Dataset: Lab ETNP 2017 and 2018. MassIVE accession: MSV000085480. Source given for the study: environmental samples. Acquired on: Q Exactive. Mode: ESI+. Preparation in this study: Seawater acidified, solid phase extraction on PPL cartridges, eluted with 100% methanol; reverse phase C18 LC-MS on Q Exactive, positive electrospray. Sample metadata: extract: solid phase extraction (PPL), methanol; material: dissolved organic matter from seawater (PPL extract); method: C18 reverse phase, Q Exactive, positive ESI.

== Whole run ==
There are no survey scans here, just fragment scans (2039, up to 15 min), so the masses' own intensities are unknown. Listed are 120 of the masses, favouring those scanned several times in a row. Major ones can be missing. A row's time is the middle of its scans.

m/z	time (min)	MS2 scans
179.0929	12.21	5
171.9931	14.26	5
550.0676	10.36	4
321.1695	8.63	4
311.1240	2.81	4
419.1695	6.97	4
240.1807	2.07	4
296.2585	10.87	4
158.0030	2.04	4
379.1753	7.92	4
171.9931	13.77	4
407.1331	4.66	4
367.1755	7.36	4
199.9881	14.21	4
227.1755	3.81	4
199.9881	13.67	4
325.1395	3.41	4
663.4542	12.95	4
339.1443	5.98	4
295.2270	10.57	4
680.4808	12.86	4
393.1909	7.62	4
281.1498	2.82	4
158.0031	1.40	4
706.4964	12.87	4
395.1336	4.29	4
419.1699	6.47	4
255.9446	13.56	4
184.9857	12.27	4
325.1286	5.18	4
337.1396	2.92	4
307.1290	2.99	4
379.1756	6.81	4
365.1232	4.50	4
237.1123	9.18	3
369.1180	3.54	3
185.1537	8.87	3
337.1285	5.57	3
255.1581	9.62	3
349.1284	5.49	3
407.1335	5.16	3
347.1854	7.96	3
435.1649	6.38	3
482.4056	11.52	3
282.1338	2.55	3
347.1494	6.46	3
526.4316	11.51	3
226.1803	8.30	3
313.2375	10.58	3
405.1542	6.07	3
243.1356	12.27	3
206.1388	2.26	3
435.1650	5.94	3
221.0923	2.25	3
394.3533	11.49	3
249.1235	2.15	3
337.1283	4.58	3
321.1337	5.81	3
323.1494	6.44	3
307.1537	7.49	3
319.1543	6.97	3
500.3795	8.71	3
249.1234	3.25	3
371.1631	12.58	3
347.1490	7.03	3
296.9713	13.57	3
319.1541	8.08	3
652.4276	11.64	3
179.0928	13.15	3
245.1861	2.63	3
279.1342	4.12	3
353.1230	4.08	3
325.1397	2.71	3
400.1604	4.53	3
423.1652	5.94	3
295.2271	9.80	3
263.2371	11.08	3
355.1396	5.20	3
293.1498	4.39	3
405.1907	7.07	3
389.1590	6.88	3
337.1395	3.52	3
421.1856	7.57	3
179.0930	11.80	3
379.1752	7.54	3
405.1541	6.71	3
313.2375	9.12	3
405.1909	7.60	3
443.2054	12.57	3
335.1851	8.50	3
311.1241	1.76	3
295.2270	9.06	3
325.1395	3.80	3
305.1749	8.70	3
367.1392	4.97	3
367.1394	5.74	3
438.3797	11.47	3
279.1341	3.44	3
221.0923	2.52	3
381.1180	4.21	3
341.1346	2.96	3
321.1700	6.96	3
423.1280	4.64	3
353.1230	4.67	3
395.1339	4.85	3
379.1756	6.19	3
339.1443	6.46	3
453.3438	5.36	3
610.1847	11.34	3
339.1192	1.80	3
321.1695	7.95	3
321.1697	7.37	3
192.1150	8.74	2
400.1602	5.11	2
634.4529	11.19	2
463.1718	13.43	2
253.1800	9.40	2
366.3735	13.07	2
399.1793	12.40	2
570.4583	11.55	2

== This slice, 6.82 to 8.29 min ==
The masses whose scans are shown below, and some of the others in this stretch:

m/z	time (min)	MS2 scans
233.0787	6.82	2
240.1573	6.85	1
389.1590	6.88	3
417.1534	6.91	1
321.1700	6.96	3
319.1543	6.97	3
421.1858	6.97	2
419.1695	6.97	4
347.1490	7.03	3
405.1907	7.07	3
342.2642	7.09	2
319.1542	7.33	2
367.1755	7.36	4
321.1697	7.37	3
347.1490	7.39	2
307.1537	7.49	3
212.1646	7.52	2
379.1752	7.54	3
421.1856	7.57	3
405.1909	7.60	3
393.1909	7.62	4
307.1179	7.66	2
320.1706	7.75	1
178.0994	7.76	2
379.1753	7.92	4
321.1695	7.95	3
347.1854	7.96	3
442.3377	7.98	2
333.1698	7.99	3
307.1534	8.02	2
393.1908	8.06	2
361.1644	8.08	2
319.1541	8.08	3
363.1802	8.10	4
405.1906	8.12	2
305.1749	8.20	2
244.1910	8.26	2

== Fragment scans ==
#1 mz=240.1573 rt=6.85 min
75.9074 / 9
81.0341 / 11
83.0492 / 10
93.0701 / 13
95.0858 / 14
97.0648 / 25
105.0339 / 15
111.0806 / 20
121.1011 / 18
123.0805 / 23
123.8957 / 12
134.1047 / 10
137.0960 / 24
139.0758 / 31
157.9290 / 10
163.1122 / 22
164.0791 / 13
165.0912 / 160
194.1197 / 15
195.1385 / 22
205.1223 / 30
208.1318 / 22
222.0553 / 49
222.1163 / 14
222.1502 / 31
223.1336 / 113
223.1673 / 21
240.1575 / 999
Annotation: Precursor loses CH4O to 208.1318.

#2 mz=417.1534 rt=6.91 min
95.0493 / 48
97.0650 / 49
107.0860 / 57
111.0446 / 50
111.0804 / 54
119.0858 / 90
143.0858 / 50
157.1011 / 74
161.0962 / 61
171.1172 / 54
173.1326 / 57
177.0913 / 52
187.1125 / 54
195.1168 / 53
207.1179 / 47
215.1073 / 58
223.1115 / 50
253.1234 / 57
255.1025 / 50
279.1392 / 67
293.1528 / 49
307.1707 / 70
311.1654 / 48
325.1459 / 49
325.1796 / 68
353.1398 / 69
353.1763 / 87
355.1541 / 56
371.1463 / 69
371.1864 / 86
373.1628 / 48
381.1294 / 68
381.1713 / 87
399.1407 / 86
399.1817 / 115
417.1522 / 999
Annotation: Best ion formula, uncertain: C20H26NaO8+. Another ion of the same compound would help confirm this.
Assigned peaks:
- 95.0493 C6H7O+
- 97.0650 C6H9O+
- 107.0860 C8H11+
- 111.0446 C6H7O2+
- 111.0804 C7H11O+
- 119.0858 C9H11+
- 143.0858 C11H11+
- 157.1011 C12H13+
- 161.0962 C11H13O+
- 171.1172 C13H15+
- 173.1326 C13H17+
- 177.0913 C11H13O2+
- 187.1125 C13H15O+
- 195.1168 C15H15+
- 207.1179 C16H15+
- 215.1073 C14H15O2+
- 223.1115 C16H15O+
- 253.1234 C17H17O2+
- 255.1025 C16H15O3+
- 279.1392 C19H19O2+
- 371.1463 C19H24NaO6+
- 373.1628 C19H26NaO6+
- 399.1407 C20H24NaO7+
- 417.1522 C20H26NaO8+ precursor

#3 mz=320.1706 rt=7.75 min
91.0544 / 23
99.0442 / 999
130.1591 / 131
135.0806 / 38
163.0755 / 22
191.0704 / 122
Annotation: Best ion formula, uncertain: C14H26NO7+. Class: Carboxylic acids and derivatives.
Assigned peaks:
- 99.0442 C5H7O2+
- 130.1591 C8H20N+
- 191.0704 C11H11O3+

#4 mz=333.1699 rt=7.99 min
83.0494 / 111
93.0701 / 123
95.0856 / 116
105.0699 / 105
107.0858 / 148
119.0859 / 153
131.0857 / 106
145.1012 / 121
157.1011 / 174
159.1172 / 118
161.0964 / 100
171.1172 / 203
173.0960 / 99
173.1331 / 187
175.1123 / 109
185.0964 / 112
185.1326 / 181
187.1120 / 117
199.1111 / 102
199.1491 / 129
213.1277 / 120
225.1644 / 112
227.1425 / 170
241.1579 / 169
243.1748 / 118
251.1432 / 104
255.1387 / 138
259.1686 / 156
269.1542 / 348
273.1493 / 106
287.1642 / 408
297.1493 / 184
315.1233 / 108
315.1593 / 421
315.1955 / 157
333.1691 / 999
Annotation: Composition C19H25O5+; not identified further.
Assigned peaks:
- 83.0494 C5H7O+
- 93.0701 C7H9+
- 95.0856 C7H11+
- 105.0699 C8H9+
- 107.0858 C8H11+
- 119.0859 C9H11+
- 131.0857 C10H11+
- 145.1012 C11H13+
- 157.1011 C12H13+
- 159.1172 C12H15+
- 161.0964 C11H13O+
- 171.1172 C13H15+
- 173.0960 C12H13O+
- 173.1331 C13H17+
- 175.1123 C12H15O+
- 185.0964 C13H13O+
- 185.1326 C14H17+
- 187.1120 C13H15O+
- 199.1111 C14H15O+
- 199.1491 C15H19+
- 213.1277 C15H17O+
- 225.1644 C17H21+
- 227.1425 C16H19O+
- 243.1748 C17H23O+
- 251.1432 C18H19O+
- 255.1387 C17H19O2+
- 259.1686 C17H23O2+
- 269.1542 C18H21O2+
- 273.1493 C17H21O3+
- 287.1642 C18H23O3+
- 297.1493 C19H21O3+
- 315.1593 C19H23O4+
- 333.1691 C19H25O5+ precursor

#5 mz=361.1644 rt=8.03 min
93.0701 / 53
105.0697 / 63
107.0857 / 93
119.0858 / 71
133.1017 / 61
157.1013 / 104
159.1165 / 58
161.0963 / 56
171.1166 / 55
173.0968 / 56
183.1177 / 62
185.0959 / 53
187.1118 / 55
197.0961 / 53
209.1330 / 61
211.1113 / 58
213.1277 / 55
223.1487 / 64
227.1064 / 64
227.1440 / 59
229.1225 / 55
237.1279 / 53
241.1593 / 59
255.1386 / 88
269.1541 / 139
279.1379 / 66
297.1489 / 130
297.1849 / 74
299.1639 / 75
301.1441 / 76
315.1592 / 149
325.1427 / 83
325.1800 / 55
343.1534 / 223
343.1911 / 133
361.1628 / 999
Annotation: Composition C20H25O6+; not identified further. May be an in-source fragment.
Assigned peaks:
- 93.0701 C7H9+
- 105.0697 C8H9+
- 107.0857 C8H11+
- 119.0858 C9H11+
- 133.1017 C10H13+
- 157.1013 C12H13+
- 159.1165 C12H15+
- 161.0963 C11H13O+
- 171.1166 C13H15+
- 173.0968 C12H13O+
- 183.1177 C14H15+
- 185.0959 C13H13O+
- 187.1118 C13H15O+
- 197.0961 C14H13O+
- 209.1330 C16H17+
- 211.1113 C15H15O+
- 213.1277 C15H17O+
- 223.1487 C17H19+
- 227.1064 C15H15O2+
- 227.1440 C16H19O+
- 229.1225 C15H17O2+
- 237.1279 C17H17O+
- 241.1593 C17H21O+
- 255.1386 C17H19O2+
- 269.1541 C18H21O2+
- 279.1379 C19H19O2+
- 297.1489 C19H21O3+
- 299.1639 C19H23O3+
- 301.1441 C18H21O4+
- 315.1592 C19H23O4+
- 325.1427 C20H21O4+
- 343.1534 C20H23O5+
- 361.1628 C20H25O6+ precursor

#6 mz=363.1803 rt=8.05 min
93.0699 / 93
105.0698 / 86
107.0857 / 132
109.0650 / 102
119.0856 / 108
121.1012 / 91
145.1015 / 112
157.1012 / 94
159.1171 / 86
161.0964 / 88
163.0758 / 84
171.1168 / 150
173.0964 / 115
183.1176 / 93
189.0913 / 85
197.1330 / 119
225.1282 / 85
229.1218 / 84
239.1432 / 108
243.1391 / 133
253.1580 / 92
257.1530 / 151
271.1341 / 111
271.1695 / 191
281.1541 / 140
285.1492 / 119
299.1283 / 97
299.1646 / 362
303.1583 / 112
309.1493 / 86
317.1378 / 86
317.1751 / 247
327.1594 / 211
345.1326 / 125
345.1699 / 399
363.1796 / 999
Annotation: Ion C20H27O6+, likely [M+H]+ of C20H26O6; structure open.
Assigned peaks:
- 93.0699 C7H9+
- 105.0698 C8H9+
- 107.0857 C8H11+
- 109.0650 C7H9O+
- 119.0856 C9H11+
- 121.1012 C9H13+
- 145.1015 C11H13+
- 157.1012 C12H13+
- 159.1171 C12H15+
- 161.0964 C11H13O+
- 163.0758 C10H11O2+
- 171.1168 C13H15+
- 173.0964 C12H13O+
- 183.1176 C14H15+
- 189.0913 C12H13O2+
- 197.1330 C15H17+
- 225.1282 C16H17O+
- 229.1218 C15H17O2+
- 239.1432 C17H19O+
- 243.1391 C16H19O2+
- 253.1580 C18H21O+
- 257.1530 C17H21O2+
- 271.1341 C17H19O3+
- 271.1695 C18H23O2+
- 281.1541 C19H21O2+
- 285.1492 C18H21O3+
- 299.1283 C18H19O4+
- 299.1646 C19H23O3+
- 303.1583 C18H23O4+
- 309.1493 C20H21O3+
- 317.1378 C18H21O5+
- 317.1751 C19H25O4+
- 327.1594 C20H23O4+
- 345.1699 C20H25O5+
- 363.1796 C20H27O6+ precursor

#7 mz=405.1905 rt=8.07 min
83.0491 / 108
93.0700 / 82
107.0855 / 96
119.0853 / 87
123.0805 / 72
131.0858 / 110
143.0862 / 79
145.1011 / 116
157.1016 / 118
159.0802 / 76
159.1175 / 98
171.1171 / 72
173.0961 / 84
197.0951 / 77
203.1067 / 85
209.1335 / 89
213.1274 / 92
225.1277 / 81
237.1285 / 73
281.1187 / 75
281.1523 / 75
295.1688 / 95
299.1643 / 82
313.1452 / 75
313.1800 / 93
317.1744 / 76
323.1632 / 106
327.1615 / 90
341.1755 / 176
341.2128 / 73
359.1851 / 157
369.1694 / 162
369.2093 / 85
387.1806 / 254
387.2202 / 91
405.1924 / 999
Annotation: Ion C22H29O7+, likely [M+H]+ of C22H28O7; structure open.
Assigned peaks:
- 83.0491 C5H7O+
- 93.0700 C7H9+
- 107.0855 C8H11+
- 119.0853 C9H11+
- 123.0805 C8H11O+
- 131.0858 C10H11+
- 143.0862 C11H11+
- 145.1011 C11H13+
- 157.1016 C12H13+
- 159.0802 C11H11O+
- 159.1175 C12H15+
- 171.1171 C13H15+
- 173.0961 C12H13O+
- 203.1067 C13H15O2+
- 209.1335 C16H17+
- 213.1274 C15H17O+
- 225.1277 C16H17O+
- 237.1285 C17H17O+
- 295.1688 C20H23O2+
- 299.1643 C19H23O3+
- 313.1800 C20H25O3+
- 317.1744 C19H25O4+
- 341.1755 C21H25O4+
- 359.1851 C21H27O5+
- 369.1694 C22H25O5+
- 387.1806 C22H27O6+
- 405.1924 C22H29O7+ precursor

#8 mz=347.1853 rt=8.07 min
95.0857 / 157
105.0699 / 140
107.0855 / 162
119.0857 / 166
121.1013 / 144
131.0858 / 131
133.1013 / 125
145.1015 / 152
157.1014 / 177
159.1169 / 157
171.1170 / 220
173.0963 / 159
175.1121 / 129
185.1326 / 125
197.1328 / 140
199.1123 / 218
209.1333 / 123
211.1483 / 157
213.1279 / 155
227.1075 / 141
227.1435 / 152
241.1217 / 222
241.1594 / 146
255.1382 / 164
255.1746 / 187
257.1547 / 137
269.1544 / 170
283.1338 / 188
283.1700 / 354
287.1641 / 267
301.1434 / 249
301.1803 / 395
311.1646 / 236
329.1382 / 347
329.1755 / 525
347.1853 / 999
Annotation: Composition C20H27O5+; not identified further.
Assigned peaks:
- 95.0857 C7H11+
- 105.0699 C8H9+
- 107.0855 C8H11+
- 119.0857 C9H11+
- 121.1013 C9H13+
- 131.0858 C10H11+
- 133.1013 C10H13+
- 145.1015 C11H13+
- 157.1014 C12H13+
- 159.1169 C12H15+
- 171.1170 C13H15+
- 173.0963 C12H13O+
- 175.1121 C12H15O+
- 185.1326 C14H17+
- 197.1328 C15H17+
- 199.1123 C14H15O+
- 209.1333 C16H17+
- 211.1483 C16H19+
- 213.1279 C15H17O+
- 227.1075 C15H15O2+
- 227.1435 C16H19O+
- 241.1217 C16H17O2+
- 241.1594 C17H21O+
- 255.1382 C17H19O2+
- 255.1746 C18H23O+
- 257.1547 C17H21O2+
- 269.1544 C18H21O2+
- 283.1338 C18H19O3+
- 283.1700 C19H23O2+
- 287.1641 C18H23O3+
- 301.1434 C18H21O4+
- 301.1803 C19H25O3+
- 311.1646 C20H23O3+
- 329.1755 C20H25O4+
- 347.1853 C20H27O5+ precursor

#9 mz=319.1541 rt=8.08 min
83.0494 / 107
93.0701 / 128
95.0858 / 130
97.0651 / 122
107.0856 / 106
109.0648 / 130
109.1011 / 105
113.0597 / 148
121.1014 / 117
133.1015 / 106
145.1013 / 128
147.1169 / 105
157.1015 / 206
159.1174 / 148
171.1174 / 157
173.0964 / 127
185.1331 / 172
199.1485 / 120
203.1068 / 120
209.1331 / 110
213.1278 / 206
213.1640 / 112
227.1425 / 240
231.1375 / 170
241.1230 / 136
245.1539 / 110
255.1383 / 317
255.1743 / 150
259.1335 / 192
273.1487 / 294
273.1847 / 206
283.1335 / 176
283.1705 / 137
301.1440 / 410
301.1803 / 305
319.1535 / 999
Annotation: Composition C18H23O5+; not identified further.
Assigned peaks:
- 83.0494 C5H7O+
- 93.0701 C7H9+
- 95.0858 C7H11+
- 97.0651 C6H9O+
- 107.0856 C8H11+
- 109.0648 C7H9O+
- 109.1011 C8H13+
- 113.0597 C6H9O2+
- 121.1014 C9H13+
- 133.1015 C10H13+
- 145.1013 C11H13+
- 147.1169 C11H15+
- 157.1015 C12H13+
- 159.1174 C12H15+
- 171.1174 C13H15+
- 173.0964 C12H13O+
- 185.1331 C14H17+
- 199.1485 C15H19+
- 203.1068 C13H15O2+
- 209.1331 C16H17+
- 213.1278 C15H17O+
- 213.1640 C16H21+
- 227.1425 C16H19O+
- 231.1375 C15H19O2+
- 241.1230 C16H17O2+
- 245.1539 C16H21O2+
- 255.1383 C17H19O2+
- 259.1335 C16H19O3+
- 273.1487 C17H21O3+
- 283.1335 C18H19O3+
- 301.1440 C18H21O4+
- 319.1535 C18H23O5+ precursor

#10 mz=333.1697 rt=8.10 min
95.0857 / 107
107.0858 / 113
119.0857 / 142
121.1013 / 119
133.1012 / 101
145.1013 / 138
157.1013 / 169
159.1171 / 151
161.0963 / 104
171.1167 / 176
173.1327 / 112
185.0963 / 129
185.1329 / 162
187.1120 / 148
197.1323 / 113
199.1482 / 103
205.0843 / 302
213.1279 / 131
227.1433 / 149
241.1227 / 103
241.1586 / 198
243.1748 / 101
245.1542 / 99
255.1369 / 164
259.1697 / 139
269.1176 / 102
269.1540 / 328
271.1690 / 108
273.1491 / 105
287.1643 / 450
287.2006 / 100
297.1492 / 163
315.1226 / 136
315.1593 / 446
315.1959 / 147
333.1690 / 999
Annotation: Composition C19H25O5+; not identified further.
Assigned peaks:
- 95.0857 C7H11+
- 107.0858 C8H11+
- 119.0857 C9H11+
- 121.1013 C9H13+
- 133.1012 C10H13+
- 145.1013 C11H13+
- 157.1013 C12H13+
- 159.1171 C12H15+
- 161.0963 C11H13O+
- 171.1167 C13H15+
- 173.1327 C13H17+
- 185.0963 C13H13O+
- 185.1329 C14H17+
- 187.1120 C13H15O+
- 197.1323 C15H17+
- 199.1482 C15H19+
- 213.1279 C15H17O+
- 227.1433 C16H19O+
- 241.1227 C16H17O2+
- 241.1586 C17H21O+
- 243.1748 C17H23O+
- 245.1542 C16H21O2+
- 259.1697 C17H23O2+
- 269.1176 C17H17O3+
- 269.1540 C18H21O2+
- 271.1690 C18H23O2+
- 273.1491 C17H21O3+
- 287.1643 C18H23O3+
- 297.1492 C19H21O3+
- 315.1593 C19H23O4+
- 333.1690 C19H25O5+ precursor

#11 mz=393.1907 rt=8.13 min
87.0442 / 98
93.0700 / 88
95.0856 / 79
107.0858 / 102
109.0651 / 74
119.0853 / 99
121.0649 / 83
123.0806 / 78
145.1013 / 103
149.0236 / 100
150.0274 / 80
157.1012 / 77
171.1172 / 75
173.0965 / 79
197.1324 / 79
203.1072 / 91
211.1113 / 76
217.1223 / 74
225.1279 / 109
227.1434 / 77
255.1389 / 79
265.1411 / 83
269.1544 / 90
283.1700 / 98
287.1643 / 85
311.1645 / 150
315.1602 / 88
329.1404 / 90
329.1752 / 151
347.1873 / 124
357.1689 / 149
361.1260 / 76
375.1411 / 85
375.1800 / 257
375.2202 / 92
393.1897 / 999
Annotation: Ion C21H29O7+, likely [M+H]+ of C21H28O7; structure open.
Assigned peaks:
- 87.0442 C4H7O2+
- 93.0700 C7H9+
- 95.0856 C7H11+
- 107.0858 C8H11+
- 109.0651 C7H9O+
- 119.0853 C9H11+
- 121.0649 C8H9O+
- 123.0806 C8H11O+
- 145.1013 C11H13+
- 149.0236 C8H5O3+
- 157.1012 C12H13+
- 171.1172 C13H15+
- 173.0965 C12H13O+
- 197.1324 C15H17+
- 203.1072 C13H15O2+
- 211.1113 C15H15O+
- 217.1223 C14H17O2+
- 225.1279 C16H17O+
- 227.1434 C16H19O+
- 255.1389 C17H19O2+
- 269.1544 C18H21O2+
- 283.1700 C19H23O2+
- 287.1643 C18H23O3+
- 311.1645 C20H23O3+
- 315.1602 C19H23O4+
- 329.1752 C20H25O4+
- 357.1689 C21H25O5+
- 375.1800 C21H27O6+
- 393.1897 C21H29O7+ precursor
Structure candidates for C21H28O7 [M+H]+, most likely first:
- Picrasin G, COC1=C(C)C2(O)CC(=O)OC3CC4C(C)CC(O)C(=O)C4(C)C(C1=O)C32C (6%)
- CC1=CC(=O)C(O)C2(C)C1CC1OC(=O)C(O)C3C4(C)OCC13C2C(O)C4C (5%)
- none of these (89%)

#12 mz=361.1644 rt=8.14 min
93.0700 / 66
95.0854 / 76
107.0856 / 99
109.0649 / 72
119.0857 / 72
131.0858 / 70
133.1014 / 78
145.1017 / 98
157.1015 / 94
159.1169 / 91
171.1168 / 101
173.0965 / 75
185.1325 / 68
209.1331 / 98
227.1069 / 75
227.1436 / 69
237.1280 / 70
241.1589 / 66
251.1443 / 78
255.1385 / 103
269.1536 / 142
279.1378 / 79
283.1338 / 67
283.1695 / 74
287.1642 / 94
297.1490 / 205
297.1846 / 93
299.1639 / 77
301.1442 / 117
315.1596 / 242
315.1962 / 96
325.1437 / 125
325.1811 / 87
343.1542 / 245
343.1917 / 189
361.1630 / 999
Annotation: Composition C20H25O6+; not identified further.
Assigned peaks:
- 93.0700 C7H9+
- 95.0854 C7H11+
- 107.0856 C8H11+
- 109.0649 C7H9O+
- 119.0857 C9H11+
- 131.0858 C10H11+
- 133.1014 C10H13+
- 145.1017 C11H13+
- 157.1015 C12H13+
- 159.1169 C12H15+
- 171.1168 C13H15+
- 173.0965 C12H13O+
- 185.1325 C14H17+
- 209.1331 C16H17+
- 227.1069 C15H15O2+
- 227.1436 C16H19O+
- 237.1280 C17H17O+
- 241.1589 C17H21O+
- 251.1443 C18H19O+
- 255.1385 C17H19O2+
- 269.1536 C18H21O2+
- 279.1378 C19H19O2+
- 283.1338 C18H19O3+
- 283.1695 C19H23O2+
- 287.1642 C18H23O3+
- 297.1490 C19H21O3+
- 299.1639 C19H23O3+
- 301.1442 C18H21O4+
- 315.1596 C19H23O4+
- 325.1437 C20H21O4+
- 343.1542 C20H23O5+
- 361.1630 C20H25O6+ precursor

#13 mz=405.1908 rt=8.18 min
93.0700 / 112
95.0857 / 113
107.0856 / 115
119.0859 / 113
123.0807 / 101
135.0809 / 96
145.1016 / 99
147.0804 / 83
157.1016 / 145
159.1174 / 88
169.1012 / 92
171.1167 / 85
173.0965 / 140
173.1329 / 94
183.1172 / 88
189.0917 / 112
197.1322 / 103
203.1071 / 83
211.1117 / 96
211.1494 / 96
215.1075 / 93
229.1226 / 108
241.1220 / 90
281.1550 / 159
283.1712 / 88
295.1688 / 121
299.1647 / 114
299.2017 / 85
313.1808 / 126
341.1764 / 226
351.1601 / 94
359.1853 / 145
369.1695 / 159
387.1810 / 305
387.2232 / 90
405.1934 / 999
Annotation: Ion C22H29O7+, likely [M+H]+ of C22H28O7; structure open.
Assigned peaks:
- 93.0700 C7H9+
- 95.0857 C7H11+
- 107.0856 C8H11+
- 119.0859 C9H11+
- 123.0807 C8H11O+
- 135.0809 C9H11O+
- 145.1016 C11H13+
- 147.0804 C10H11O+
- 157.1016 C12H13+
- 159.1174 C12H15+
- 169.1012 C13H13+
- 171.1167 C13H15+
- 173.0965 C12H13O+
- 173.1329 C13H17+
- 183.1172 C14H15+
- 189.0917 C12H13O2+
- 197.1322 C15H17+
- 203.1071 C13H15O2+
- 211.1117 C15H15O+
- 215.1075 C14H15O2+
- 229.1226 C15H17O2+
- 241.1220 C16H17O2+
- 281.1550 C19H21O2+
- 295.1688 C20H23O2+
- 299.1647 C19H23O3+
- 299.2017 C20H27O2+
- 313.1808 C20H25O3+
- 341.1764 C21H25O4+
- 351.1601 C22H23O4+
- 359.1853 C21H27O5+
- 369.1695 C22H25O5+
- 387.1810 C22H27O6+
- 405.1934 C22H29O7+ precursor

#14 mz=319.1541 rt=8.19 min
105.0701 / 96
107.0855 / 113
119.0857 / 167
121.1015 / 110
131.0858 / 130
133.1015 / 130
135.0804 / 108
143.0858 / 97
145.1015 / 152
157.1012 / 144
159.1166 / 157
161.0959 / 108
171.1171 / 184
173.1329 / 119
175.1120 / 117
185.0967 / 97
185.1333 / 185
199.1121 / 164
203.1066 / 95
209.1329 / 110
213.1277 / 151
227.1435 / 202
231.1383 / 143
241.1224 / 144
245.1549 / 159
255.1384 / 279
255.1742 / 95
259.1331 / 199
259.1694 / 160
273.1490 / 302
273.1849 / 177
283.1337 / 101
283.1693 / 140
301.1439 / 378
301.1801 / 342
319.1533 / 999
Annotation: Composition C18H23O5+; not identified further.
Assigned peaks:
- 105.0701 C8H9+
- 107.0855 C8H11+
- 119.0857 C9H11+
- 121.1015 C9H13+
- 131.0858 C10H11+
- 133.1015 C10H13+
- 135.0804 C9H11O+
- 143.0858 C11H11+
- 145.1015 C11H13+
- 157.1012 C12H13+
- 159.1166 C12H15+
- 161.0959 C11H13O+
- 171.1171 C13H15+
- 173.1329 C13H17+
- 175.1120 C12H15O+
- 185.0967 C13H13O+
- 185.1333 C14H17+
- 199.1121 C14H15O+
- 203.1066 C13H15O2+
- 209.1329 C16H17+
- 213.1277 C15H17O+
- 227.1435 C16H19O+
- 231.1383 C15H19O2+
- 241.1224 C16H17O2+
- 255.1384 C17H19O2+
- 259.1331 C16H19O3+
- 273.1490 C17H21O3+
- 283.1337 C18H19O3+
- 301.1439 C18H21O4+
- 319.1533 C18H23O5+ precursor

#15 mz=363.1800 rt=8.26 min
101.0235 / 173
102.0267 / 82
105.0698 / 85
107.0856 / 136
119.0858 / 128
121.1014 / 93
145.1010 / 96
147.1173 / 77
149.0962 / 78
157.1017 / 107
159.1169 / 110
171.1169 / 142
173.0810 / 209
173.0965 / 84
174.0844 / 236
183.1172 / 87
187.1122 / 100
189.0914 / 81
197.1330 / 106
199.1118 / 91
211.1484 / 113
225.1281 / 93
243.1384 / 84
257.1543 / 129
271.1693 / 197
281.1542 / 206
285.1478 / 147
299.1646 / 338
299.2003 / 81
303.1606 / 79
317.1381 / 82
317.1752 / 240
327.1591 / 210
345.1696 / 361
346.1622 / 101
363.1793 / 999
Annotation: Ion C20H27O6+, likely [M+H]+ of C20H26O6; structure open.
Assigned peaks:
- 101.0235 C4H5O3+
- 105.0698 C8H9+
- 107.0856 C8H11+
- 119.0858 C9H11+
- 121.1014 C9H13+
- 145.1010 C11H13+
- 147.1173 C11H15+
- 149.0962 C10H13O+
- 157.1017 C12H13+
- 159.1169 C12H15+
- 171.1169 C13H15+
- 173.0810 C8H13O4+
- 173.0965 C12H13O+
- 183.1172 C14H15+
- 187.1122 C13H15O+
- 189.0914 C12H13O2+
- 197.1330 C15H17+
- 199.1118 C14H15O+
- 211.1484 C16H19+
- 225.1281 C16H17O+
- 243.1384 C16H19O2+
- 257.1543 C17H21O2+
- 271.1693 C18H23O2+
- 281.1542 C19H21O2+
- 285.1478 C18H21O3+
- 299.1646 C19H23O3+
- 303.1606 C18H23O4+
- 317.1381 C18H21O5+
- 317.1752 C19H25O4+
- 327.1591 C20H23O4+
- 345.1696 C20H25O5+
- 363.1793 C20H27O6+ precursor

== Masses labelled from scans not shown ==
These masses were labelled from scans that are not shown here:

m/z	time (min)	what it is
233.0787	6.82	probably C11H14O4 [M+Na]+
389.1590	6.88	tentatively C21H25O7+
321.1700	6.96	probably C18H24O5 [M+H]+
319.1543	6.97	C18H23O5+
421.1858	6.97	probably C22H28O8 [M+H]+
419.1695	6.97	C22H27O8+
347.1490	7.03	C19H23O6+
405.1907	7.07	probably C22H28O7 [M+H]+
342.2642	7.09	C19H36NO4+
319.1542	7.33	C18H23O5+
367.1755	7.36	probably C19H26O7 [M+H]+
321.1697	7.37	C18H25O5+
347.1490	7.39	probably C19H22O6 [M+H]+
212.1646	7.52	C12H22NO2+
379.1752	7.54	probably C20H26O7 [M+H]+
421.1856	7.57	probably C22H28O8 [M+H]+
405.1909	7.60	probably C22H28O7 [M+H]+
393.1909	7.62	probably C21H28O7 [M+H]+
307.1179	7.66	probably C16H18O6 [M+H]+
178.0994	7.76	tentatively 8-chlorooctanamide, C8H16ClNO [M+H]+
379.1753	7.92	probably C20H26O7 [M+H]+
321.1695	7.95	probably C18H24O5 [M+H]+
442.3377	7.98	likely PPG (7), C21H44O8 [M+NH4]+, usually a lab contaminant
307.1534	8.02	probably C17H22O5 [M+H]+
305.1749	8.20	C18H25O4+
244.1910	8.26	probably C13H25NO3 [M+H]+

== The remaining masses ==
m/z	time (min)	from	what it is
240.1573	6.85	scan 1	unlabelled
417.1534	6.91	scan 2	tentatively C20H26NaO8+
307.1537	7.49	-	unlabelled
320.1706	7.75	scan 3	tentatively C14H26NO7+
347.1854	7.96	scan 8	C20H27O5+
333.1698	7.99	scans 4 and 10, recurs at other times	C19H25O5+ (perhaps background, or a peak's tail)
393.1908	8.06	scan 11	probably C21H28O7 [M+H]+
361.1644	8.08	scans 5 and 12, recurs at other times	C20H25O6+ (perhaps background, or a peak's tail)
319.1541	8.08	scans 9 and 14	C18H23O5+
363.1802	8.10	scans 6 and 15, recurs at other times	probably C20H26O6 [M+H]+ (perhaps background, or a peak's tail)
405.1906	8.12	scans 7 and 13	probably C22H28O7 [M+H]+